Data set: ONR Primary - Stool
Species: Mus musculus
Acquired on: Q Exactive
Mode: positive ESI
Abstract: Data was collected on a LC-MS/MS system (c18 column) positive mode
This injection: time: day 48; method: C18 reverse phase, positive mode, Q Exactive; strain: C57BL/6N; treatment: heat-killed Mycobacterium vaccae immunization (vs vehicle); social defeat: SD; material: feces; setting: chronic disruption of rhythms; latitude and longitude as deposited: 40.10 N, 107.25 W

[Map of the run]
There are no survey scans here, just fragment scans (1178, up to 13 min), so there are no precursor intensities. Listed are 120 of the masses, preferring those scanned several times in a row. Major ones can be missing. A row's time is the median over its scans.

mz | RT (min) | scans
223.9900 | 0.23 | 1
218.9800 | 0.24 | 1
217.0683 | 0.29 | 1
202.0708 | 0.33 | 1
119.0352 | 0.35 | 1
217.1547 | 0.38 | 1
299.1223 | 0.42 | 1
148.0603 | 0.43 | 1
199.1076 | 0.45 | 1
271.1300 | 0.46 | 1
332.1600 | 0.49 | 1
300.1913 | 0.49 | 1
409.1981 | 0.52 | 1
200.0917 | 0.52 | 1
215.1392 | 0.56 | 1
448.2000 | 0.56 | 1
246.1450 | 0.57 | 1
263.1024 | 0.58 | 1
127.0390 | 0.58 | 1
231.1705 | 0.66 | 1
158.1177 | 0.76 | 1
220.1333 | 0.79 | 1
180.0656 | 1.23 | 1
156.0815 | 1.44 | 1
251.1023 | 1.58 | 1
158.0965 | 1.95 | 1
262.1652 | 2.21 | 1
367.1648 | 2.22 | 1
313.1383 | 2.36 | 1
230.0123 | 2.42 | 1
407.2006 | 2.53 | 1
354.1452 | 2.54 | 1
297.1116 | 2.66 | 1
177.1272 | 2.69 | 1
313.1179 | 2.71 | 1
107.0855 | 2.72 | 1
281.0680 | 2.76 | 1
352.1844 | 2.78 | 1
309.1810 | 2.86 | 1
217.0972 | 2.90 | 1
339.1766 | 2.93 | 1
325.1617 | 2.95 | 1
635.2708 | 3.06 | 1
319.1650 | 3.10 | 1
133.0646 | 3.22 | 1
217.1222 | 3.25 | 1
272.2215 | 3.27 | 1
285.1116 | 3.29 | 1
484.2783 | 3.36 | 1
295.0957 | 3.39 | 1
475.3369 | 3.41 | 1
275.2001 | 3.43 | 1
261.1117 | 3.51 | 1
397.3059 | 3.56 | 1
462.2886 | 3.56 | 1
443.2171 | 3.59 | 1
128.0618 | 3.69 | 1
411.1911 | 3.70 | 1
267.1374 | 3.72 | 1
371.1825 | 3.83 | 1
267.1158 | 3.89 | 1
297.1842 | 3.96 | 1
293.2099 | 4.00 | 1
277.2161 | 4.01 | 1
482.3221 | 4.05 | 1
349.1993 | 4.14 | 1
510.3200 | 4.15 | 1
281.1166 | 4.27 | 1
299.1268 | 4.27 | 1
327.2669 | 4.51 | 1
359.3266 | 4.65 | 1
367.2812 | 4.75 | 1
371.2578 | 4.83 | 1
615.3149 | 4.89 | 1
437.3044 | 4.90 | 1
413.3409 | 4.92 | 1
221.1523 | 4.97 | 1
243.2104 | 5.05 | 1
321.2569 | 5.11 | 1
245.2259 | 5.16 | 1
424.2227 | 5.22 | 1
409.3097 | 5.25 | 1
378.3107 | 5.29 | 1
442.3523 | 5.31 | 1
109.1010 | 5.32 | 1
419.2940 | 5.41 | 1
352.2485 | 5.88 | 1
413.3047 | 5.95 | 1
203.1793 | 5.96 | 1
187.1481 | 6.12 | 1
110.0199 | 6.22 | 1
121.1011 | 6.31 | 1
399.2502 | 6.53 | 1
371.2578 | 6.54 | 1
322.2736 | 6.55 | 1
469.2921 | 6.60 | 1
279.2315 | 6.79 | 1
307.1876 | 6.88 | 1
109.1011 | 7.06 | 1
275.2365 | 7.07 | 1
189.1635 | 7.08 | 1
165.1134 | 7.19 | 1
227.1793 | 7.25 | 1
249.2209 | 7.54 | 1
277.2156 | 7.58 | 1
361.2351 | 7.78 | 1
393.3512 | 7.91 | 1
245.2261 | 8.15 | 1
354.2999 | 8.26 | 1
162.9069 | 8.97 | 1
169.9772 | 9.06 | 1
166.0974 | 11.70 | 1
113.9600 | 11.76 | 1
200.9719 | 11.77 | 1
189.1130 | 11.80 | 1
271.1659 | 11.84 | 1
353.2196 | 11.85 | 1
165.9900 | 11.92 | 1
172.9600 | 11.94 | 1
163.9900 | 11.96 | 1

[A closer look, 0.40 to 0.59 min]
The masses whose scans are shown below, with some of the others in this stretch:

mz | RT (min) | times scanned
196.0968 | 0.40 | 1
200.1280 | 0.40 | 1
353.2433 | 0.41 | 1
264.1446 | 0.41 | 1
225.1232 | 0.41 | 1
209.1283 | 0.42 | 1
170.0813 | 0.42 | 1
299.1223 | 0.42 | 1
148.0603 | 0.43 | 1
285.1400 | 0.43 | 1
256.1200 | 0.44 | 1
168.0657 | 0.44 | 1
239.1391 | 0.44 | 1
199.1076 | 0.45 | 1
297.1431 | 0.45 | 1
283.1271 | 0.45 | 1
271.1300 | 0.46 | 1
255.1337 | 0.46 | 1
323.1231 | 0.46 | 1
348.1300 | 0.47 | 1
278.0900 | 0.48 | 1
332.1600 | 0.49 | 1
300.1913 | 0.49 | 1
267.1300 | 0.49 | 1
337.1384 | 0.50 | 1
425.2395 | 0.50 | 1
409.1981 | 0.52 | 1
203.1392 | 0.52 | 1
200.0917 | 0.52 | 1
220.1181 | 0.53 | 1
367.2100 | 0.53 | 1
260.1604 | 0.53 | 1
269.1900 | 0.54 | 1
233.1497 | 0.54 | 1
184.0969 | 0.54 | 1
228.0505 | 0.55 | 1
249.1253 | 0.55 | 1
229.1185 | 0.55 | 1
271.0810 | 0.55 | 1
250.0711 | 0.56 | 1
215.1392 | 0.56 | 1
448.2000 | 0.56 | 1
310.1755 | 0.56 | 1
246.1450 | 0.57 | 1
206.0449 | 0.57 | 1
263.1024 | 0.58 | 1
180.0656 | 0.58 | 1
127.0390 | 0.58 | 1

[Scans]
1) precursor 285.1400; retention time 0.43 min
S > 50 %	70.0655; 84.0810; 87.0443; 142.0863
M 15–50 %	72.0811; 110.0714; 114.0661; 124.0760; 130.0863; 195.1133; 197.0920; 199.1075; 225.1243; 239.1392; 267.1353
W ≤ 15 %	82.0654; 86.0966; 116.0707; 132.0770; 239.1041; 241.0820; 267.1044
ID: Fragments with one fitting formula: 142.0863 C7H12NO2+, 124.0760 C7H10NO+, 116.0707 C5H10NO2+, 110.0714 C5H8N3+, 86.0966 C5H12N+, 84.0810 C5H10N+, 82.0654 C5H8N+, 72.0811 C4H10N+, 70.0655 C4H8N+. Often a marker: 110.0714 (histidine immonium), 84.0810 (lysine or pipecolate immonium), 70.0655 (proline immonium); isomers are possible.

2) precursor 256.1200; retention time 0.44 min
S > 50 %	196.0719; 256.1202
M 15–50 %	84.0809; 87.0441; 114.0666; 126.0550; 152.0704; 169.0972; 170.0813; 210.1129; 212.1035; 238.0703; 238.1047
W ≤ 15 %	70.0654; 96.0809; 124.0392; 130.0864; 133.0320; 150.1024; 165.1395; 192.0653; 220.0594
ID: Fragments with one fitting formula: 170.0813 C8H12NO3+, 165.1395 C10H17N2+, 150.1024 C8H12N3+, 130.0864 C6H12NO2+, 96.0809 C6H10N+, 84.0809 C5H10N+, 70.0654 C4H8N+. Often a marker: 84.0809 (lysine or pipecolate immonium), 70.0654 (proline immonium); isomers are possible.

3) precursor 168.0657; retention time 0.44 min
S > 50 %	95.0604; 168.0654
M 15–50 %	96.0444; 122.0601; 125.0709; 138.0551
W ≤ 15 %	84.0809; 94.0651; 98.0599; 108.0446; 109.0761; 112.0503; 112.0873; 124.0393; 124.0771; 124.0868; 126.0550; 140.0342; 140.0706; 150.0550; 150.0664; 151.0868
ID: Ion formula probably C8H10NO3+. Estimated probability 0.70.
Peaks:
  84.0809 C5H10N+
  94.0651 C6H8N+
  96.0444 C5H6NO+
  98.0599 C5H8NO+
  108.0446 C6H6NO+
  122.0601 C7H8NO+
  124.0393 C6H6NO2+
  126.0550 C6H8NO2+
  138.0551 C7H8NO2+
  140.0342 C6H6NO3+
  140.0706 C7H10NO2+
  150.0550 C8H8NO2+
  168.0654 C8H10NO3+ precursor

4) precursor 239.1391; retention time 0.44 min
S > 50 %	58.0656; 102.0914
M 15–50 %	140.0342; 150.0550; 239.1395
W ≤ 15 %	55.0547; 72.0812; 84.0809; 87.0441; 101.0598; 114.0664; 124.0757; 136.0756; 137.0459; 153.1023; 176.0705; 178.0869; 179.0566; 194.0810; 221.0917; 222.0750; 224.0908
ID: Likely formula C12H18N2O3 ([M+H]+, ion C12H19N2O3+). A better scan would help confirm this. Estimated probability 0.84.
Peaks:
  58.0656 C3H8N+
  84.0809 C5H10N+
  87.0441 C4H7O2+
  102.0914 C5H12NO+
  136.0756 C8H10NO+
  140.0342 C6H6NO3+
  150.0550 C8H8NO2+
  178.0869 C10H12NO2+
  194.0810 C10H12NO3+
  239.1395 C12H19N2O3+ precursor

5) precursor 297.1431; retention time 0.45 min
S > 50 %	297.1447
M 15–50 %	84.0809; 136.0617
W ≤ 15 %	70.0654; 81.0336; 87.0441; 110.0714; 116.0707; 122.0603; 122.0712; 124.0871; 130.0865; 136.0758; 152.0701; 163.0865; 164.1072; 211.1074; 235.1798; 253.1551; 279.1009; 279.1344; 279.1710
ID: Ion formula probably C14H21N2O5+. Estimated probability 0.61.
Peaks:
  70.0654 C4H8N+
  81.0336 C5H5O+
  84.0809 C5H10N+
  87.0441 C4H7O2+
  116.0707 C5H10NO2+
  122.0603 C7H8NO+
  130.0865 C6H12NO2+
  136.0758 C8H10NO+
  152.0701 C8H10NO2+
  163.0865 C9H11N2O+
  164.1072 C10H14NO+
  211.1074 C10H15N2O3+
  253.1551 C13H21N2O3+
  279.1344 C14H19N2O4+
  297.1447 C14H21N2O5+ precursor

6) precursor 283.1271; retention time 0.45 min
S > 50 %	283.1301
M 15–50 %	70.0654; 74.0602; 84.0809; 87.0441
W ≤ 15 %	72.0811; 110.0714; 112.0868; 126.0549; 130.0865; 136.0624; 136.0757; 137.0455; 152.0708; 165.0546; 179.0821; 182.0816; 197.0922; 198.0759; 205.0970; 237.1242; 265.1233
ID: Ion formula probably C13H19N2O5+. A better scan would help confirm this. Estimated probability 0.68.
Peaks:
  70.0654 C4H8N+
  72.0811 C4H10N+
  74.0602 C3H8NO+
  84.0809 C5H10N+
  87.0441 C4H7O2+
  126.0549 C6H8NO2+
  130.0865 C6H12NO2+
  136.0624 C7H8N2O+•
  136.0757 C8H10NO+
  152.0708 C8H10NO2+
  165.0546 C9H9O3+
  179.0821 C9H11N2O2+
  182.0816 C9H12NO3+
  197.0922 C9H13N2O3+
  198.0759 C9H12NO4+
  205.0970 C11H13N2O2+
  237.1242 C12H17N2O3+
  283.1301 C13H19N2O5+ precursor

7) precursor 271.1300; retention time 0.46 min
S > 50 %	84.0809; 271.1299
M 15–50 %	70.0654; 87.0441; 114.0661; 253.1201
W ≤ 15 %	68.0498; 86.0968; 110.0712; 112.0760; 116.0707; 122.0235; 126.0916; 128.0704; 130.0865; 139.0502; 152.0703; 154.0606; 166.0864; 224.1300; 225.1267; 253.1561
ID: Ion formula probably C13H15N6O+. Estimated probability 0.66.
Peaks:
  68.0498 C4H6N+
  70.0654 C4H8N+
  84.0809 C5H10N+
  110.0712 C5H8N3+
  112.0760 C6H10NO+
  114.0661 C4H8N3O+
  126.0916 C7H12NO+
  253.1201 C13H13N6+
  271.1299 C13H15N6O+ precursor

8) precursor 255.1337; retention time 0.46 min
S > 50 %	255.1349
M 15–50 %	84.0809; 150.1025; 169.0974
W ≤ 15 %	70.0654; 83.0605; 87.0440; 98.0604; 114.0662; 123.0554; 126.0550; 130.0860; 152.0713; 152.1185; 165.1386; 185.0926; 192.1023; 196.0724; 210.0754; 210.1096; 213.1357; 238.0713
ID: Likely formula C12H18N2O4 ([M+H]+, ion C12H19N2O4+). Estimated probability 0.73. Class: Carboxylic acids and derivatives.
Peaks:
  70.0654 C4H8N+
  83.0605 C4H7N2+
  84.0809 C5H10N+
  87.0440 C4H7O2+
  98.0604 C5H8NO+
  123.0554 C6H7N2O+
  126.0550 C6H8NO2+
  130.0860 C6H12NO2+
  152.0713 C8H10NO2+
  165.1386 C10H17N2+
  169.0974 C8H13N2O2+
  185.0926 C8H13N2O3+
  192.1023 C11H14NO2+
  196.0724 C10H12O4+•
  210.0754 C10H12NO4+
  255.1349 C12H19N2O4+ precursor
Structure candidates for C12H18N2O4 [M+H]+, most likely first:
  Pyridosine, Cc1cc(=O)c(O)cn1CCCCC(N)C(=O)O, p=0.14
  not listed, p=0.86

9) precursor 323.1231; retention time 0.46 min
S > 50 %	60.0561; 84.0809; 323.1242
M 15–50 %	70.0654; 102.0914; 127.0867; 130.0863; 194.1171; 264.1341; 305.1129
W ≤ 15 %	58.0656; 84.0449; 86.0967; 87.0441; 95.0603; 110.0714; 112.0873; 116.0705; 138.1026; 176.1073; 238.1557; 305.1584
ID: Ion formula probably C15H19N2O6+. A better scan would help confirm this. Estimated probability 0.75.
Peaks:
  58.0656 C3H8N+
  70.0654 C4H8N+
  84.0809 C5H10N+
  86.0967 C5H12N+
  87.0441 C4H7O2+
  95.0603 C5H7N2+
  102.0914 C5H12NO+
  116.0705 C5H10NO2+
  127.0867 C6H11N2O+
  130.0863 C6H12NO2+
  176.1073 C11H14NO+
  194.1171 C11H16NO2+
  305.1129 C15H17N2O5+
  323.1242 C15H19N2O6+ precursor

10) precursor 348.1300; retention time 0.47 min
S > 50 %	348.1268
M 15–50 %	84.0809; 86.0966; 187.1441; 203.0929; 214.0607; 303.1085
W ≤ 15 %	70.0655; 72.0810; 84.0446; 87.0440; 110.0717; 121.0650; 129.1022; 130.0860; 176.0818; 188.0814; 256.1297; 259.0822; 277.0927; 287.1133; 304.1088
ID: Ranked ion formulas (unconfirmed): C15H18N5O5+ 0.37. Neutral losses: CH3NO to 303.1085. Fragments with one fitting formula: 129.1022 C6H13N2O+, 121.0650 C8H9O+, 87.0440 C4H7O2+, 86.0966 C5H12N+, 84.0809 C5H10N+, 84.0446 C4H6NO+, 72.0810 C4H10N+, 70.0655 C4H8N+. Often a marker: 86.0966 (leucine or isoleucine immonium), 84.0809 (lysine or pipecolate immonium); isomers are possible.

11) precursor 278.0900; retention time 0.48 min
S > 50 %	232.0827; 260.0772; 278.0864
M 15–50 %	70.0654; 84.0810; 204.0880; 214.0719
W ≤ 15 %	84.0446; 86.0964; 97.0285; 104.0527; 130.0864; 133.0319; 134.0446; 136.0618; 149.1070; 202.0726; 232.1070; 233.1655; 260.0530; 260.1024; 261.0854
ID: Fragments with one fitting formula: 136.0618 C5H6N5+, 130.0864 C6H12NO2+, 97.0285 C5H5O2+, 86.0964 C5H12N+, 84.0810 C5H10N+, 84.0446 C4H6NO+, 70.0654 C4H8N+. Often a marker: 84.0810 (lysine or pipecolate immonium), 70.0654 (proline immonium); isomers are possible.

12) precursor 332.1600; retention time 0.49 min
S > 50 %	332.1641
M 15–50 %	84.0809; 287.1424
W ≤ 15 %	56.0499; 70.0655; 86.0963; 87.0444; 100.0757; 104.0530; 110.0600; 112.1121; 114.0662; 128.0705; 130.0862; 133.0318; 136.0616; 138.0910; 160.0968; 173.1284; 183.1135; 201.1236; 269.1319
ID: Fragments with one fitting formula: 160.0968 C7H14NO3+, 130.0862 C6H12NO2+, 128.0705 C6H10NO2+, 114.0662 C4H8N3O+, 112.1121 C7H14N+, 110.0600 C6H8NO+, 100.0757 C5H10NO+, 87.0444 C4H7O2+, 86.0963 C5H12N+, 84.0809 C5H10N+, 70.0655 C4H8N+, 56.0499 C3H6N+. Often a marker: 84.0809 (lysine or pipecolate immonium), 70.0655 (proline immonium); isomers are possible.

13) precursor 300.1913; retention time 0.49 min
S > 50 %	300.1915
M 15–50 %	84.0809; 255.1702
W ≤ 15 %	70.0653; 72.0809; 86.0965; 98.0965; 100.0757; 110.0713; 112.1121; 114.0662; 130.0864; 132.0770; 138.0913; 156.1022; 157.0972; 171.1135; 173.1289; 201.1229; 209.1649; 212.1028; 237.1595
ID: Ion formula probably C14H26N3O4+. A better scan would help confirm this. Estimated probability 0.72.
Peaks:
  70.0653 C4H8N+
  72.0809 C4H10N+
  84.0809 C5H10N+
  86.0965 C5H12N+
  98.0965 C6H12N+
  100.0757 C5H10NO+
  110.0713 C5H8N3+
  112.1121 C7H14N+
  114.0662 C4H8N3O+
  130.0864 C6H12NO2+
  132.0770 C4H10N3O2+
  138.0913 C8H12NO+
  156.1022 C8H14NO2+
  157.0972 C7H13N2O2+
  171.1135 C8H15N2O2+
  173.1289 C8H17N2O2+
  201.1229 C9H17N2O3+
  209.1649 C12H21N2O+
  212.1028 C9H14N3O3+
  237.1595 C13H21N2O2+
  255.1702 C13H23N2O3+
  300.1915 C14H26N3O4+ precursor

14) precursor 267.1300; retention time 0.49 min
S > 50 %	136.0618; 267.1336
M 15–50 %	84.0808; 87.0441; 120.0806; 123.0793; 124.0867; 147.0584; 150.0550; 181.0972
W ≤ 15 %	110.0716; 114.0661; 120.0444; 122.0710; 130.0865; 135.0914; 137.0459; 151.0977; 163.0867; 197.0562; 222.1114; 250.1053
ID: Fragments with one fitting formula: 136.0618 C5H6N5+, 130.0865 C6H12NO2+, 114.0661 C4H8N3O+, 87.0441 C4H7O2+, 84.0808 C5H10N+. Often a marker: 136.0618 (protonated adenine), 84.0808 (lysine or pipecolate immonium); isomers are possible.

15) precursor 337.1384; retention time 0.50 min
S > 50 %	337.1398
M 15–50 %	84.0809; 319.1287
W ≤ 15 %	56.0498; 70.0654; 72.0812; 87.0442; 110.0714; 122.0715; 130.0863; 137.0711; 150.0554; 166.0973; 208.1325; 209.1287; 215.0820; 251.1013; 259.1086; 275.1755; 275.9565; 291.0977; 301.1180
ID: Ion formula probably C16H21N2O6+. This spectrum alone may not be enough to confirm it. Estimated probability 0.62.
Peaks:
  56.0498 C3H6N+
  70.0654 C4H8N+
  72.0812 C4H10N+
  84.0809 C5H10N+
  87.0442 C4H7O2+
  130.0863 C6H12NO2+
  137.0711 C7H9N2O+
  150.0554 C8H8NO2+
  208.1325 C12H18NO2+
  209.1287 C11H17N2O2+
  215.0820 C12H11N2O2+
  259.1086 C14H15N2O3+
  291.0977 C14H15N2O5+
  301.1180 C16H17N2O4+
  319.1287 C16H19N2O5+
  337.1398 C16H21N2O6+ precursor

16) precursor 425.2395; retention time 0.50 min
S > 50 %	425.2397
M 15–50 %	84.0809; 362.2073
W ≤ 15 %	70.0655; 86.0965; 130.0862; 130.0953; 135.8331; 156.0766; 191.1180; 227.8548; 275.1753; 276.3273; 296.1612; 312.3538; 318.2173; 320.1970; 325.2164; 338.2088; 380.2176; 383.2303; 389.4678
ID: Likely formula C20H32N4O6 ([M+H]+, ion C20H33N4O6+). Estimated probability 0.71. Class: Carboxylic acids and derivatives.
Peaks:
  70.0655 C4H8N+
  84.0809 C5H10N+
  86.0965 C5H12N+
  130.0862 C6H12NO2+
  156.0766 C6H10N3O2+
  191.1180 C11H15N2O+
  275.1753 C16H23N2O2+
  296.1612 C14H22N3O4+
  318.2173 C18H28N3O2+
  320.1970 C17H26N3O3+
  362.2073 C19H28N3O4+
  380.2176 C19H30N3O5+
  425.2397 C20H33N4O6+ precursor

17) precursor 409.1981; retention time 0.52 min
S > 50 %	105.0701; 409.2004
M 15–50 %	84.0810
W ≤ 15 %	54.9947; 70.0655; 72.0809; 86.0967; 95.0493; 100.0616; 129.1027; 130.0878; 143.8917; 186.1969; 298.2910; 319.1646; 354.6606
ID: Ranked ion formulas (unconfirmed): C21H25N6O3+ 0.27. Fragments with one fitting formula: 129.1027 C6H13N2O+, 105.0701 C8H9+, 95.0493 C6H7O+, 86.0967 C5H12N+, 84.0810 C5H10N+, 72.0809 C4H10N+, 70.0655 C4H8N+. Often a marker: 84.0810 (lysine or pipecolate immonium); isomers are possible.

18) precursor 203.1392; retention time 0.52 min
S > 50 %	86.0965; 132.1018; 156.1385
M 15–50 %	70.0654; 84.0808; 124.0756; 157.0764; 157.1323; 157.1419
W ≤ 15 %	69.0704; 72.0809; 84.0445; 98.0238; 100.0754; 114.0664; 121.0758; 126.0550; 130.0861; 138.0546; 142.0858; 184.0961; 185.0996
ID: Likely formula C9H18N2O3 ([M+H]+, ion C9H19N2O3+). Estimated probability 0.84.
Peaks:
  69.0704 C5H9+
  70.0654 C4H8N+
  72.0809 C4H10N+
  84.0445 C4H6NO+
  84.0808 C5H10N+
  86.0965 C5H12N+
  98.0238 C4H4NO2+
  100.0754 C5H10NO+
  121.0758 C7H9N2+
  124.0756 C7H10NO+
  126.0550 C6H8NO2+
  130.0861 C6H12NO2+
  132.1018 C6H14NO2+
  142.0858 C7H12NO2+
Structure candidates for C9H18N2O3 [M+H]+, most likely first:
  Ala-Leu, CC(C)CC(NC(=O)C(C)N)C(=O)O, p=0.06
  2-(3-aminopropanoylamino)-3-methylpentanoic acid, CCC(C)C(NC(=O)CCN)C(=O)O, p=0.05
  Ala-Ile, CCC(C)C(NC(=O)C(C)N)C(=O)O, p=0.04
  not listed, p=0.85

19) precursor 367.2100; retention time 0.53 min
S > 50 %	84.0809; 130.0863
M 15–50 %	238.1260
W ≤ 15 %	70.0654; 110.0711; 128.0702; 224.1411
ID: Fragments with one fitting formula: 130.0863 C6H12NO2+, 84.0809 C5H10N+, 70.0654 C4H8N+. Often a marker: 84.0809 (lysine or pipecolate immonium); isomers are possible.

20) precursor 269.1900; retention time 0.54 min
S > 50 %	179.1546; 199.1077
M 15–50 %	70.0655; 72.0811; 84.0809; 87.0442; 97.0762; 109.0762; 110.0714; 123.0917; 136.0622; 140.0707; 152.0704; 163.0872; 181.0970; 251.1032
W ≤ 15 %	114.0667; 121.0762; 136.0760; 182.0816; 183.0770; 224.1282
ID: Unassigned.

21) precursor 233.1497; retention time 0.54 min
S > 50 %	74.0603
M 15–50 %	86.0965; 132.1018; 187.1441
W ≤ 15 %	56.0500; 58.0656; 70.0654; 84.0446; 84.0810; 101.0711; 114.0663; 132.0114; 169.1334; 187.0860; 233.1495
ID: Likely formula C10H20N2O4 ([M+H]+, ion C10H21N2O4+). Estimated probability 0.98. Class: Carboxylic acids and derivatives.
Peaks:
  56.0500 C3H6N+
  58.0656 C3H8N+
  74.0603 C3H8NO+
  84.0446 C4H6NO+
  84.0810 C5H10N+
  86.0965 C5H12N+
  101.0711 C4H9N2O+
  132.1018 C6H14NO2+
  187.1441 C9H19N2O2+
  233.1495 C10H21N2O4+ precursor

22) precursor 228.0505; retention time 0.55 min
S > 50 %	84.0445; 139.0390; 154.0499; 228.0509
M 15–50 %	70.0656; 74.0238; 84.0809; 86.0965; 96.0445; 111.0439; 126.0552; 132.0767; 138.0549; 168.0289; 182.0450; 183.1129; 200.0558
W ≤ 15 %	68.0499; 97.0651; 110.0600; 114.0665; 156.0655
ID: Ion formula C9H10NO6+; adduct and structure open. Estimated probability 0.99.
Peaks:
  68.0499 C4H6N+
  74.0238 C2H4NO2+
  84.0445 C4H6NO+
  96.0445 C5H6NO+
  97.0651 C6H9O+
  110.0600 C6H8NO+
  111.0439 C6H7O2+
  126.0552 C6H8NO2+
  138.0549 C7H8NO2+
  139.0390 C7H7O3+
  154.0499 C7H8NO3+
  156.0655 C7H10NO3+
  168.0289 C7H6NO4+
  182.0450 C8H8NO4+
  200.0558 C8H10NO5+
  228.0509 C9H10NO6+ precursor

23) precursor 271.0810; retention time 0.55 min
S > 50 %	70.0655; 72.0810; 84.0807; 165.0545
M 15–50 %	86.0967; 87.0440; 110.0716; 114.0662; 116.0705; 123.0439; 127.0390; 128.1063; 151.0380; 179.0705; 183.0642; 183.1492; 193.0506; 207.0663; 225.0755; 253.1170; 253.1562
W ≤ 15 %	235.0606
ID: Neutral losses: 2 H2O to 235.0606, CH2O2 to 225.0755, CH2O2 + H2O to 207.0663. Fragments with one fitting formula: 127.0390 C6H7O3+, 116.0705 C5H10NO2+, 114.0662 C4H8N3O+, 87.0440 C4H7O2+, 84.0807 C5H10N+, 70.0655 C4H8N+. Often a marker: 84.0807 (lysine or pipecolate immonium), 70.0655 (proline immonium); isomers are possible.

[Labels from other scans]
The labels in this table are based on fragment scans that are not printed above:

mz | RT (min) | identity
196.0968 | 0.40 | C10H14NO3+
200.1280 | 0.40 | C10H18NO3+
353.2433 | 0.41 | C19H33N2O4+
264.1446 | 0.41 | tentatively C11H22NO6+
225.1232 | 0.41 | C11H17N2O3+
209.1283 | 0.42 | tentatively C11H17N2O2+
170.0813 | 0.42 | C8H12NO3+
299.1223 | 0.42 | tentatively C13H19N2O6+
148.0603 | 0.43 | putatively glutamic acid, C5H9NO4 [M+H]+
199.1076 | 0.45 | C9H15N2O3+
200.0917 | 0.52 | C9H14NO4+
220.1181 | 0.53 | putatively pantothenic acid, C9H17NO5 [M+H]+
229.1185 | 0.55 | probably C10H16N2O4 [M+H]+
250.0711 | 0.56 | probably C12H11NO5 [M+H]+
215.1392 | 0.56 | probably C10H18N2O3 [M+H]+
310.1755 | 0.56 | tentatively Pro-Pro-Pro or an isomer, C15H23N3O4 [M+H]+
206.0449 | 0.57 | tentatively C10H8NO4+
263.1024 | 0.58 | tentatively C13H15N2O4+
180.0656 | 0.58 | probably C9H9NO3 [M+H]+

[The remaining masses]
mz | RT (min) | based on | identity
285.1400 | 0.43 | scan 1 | unassigned
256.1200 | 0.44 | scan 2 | unassigned
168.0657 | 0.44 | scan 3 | tentatively C8H10NO3+
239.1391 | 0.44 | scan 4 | probably C12H18N2O3 [M+H]+
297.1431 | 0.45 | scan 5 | tentatively C14H21N2O5+
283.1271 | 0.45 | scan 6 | tentatively C13H19N2O5+
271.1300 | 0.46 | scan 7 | tentatively C13H15N6O+
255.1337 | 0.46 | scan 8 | probably C12H18N2O4 [M+H]+
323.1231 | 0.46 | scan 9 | tentatively C15H19N2O6+
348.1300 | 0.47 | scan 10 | unassigned
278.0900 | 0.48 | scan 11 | unassigned
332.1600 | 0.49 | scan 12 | unassigned
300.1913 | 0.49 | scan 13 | tentatively C14H26N3O4+
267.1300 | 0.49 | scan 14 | unassigned
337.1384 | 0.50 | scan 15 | tentatively C16H21N2O6+
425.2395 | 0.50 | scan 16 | probably C20H32N4O6 [M+H]+
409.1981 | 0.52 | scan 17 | unassigned
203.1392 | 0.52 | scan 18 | probably C9H18N2O3 [M+H]+
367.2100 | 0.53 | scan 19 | unassigned
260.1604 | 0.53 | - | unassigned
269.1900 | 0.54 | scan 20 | unassigned
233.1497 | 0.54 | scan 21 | probably C10H20N2O4 [M+H]+
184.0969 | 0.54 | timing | probably [M+H-2H2O]+ of the molecule that gives 220.1181 (putatively pantothenic acid)
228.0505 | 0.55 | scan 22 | C9H10NO6+
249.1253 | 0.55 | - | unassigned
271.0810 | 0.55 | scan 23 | unassigned
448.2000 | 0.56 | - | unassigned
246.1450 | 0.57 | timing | probably [M+NH4]+ of the molecule that gives 229.1185 (C10H16N2O4)
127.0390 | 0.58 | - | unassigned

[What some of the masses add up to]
- At 0.53 min, 2 masses probably come from one molecule, putatively pantothenic acid (C9H17NO5): 220.1181 [M+H]+ and 184.0969 [M+H-2H2O]+.
- At 0.55 min, 2 masses probably come from one molecule, C10H16N2O4: 229.1185 [M+H]+ and 246.1450 [M+NH4]+.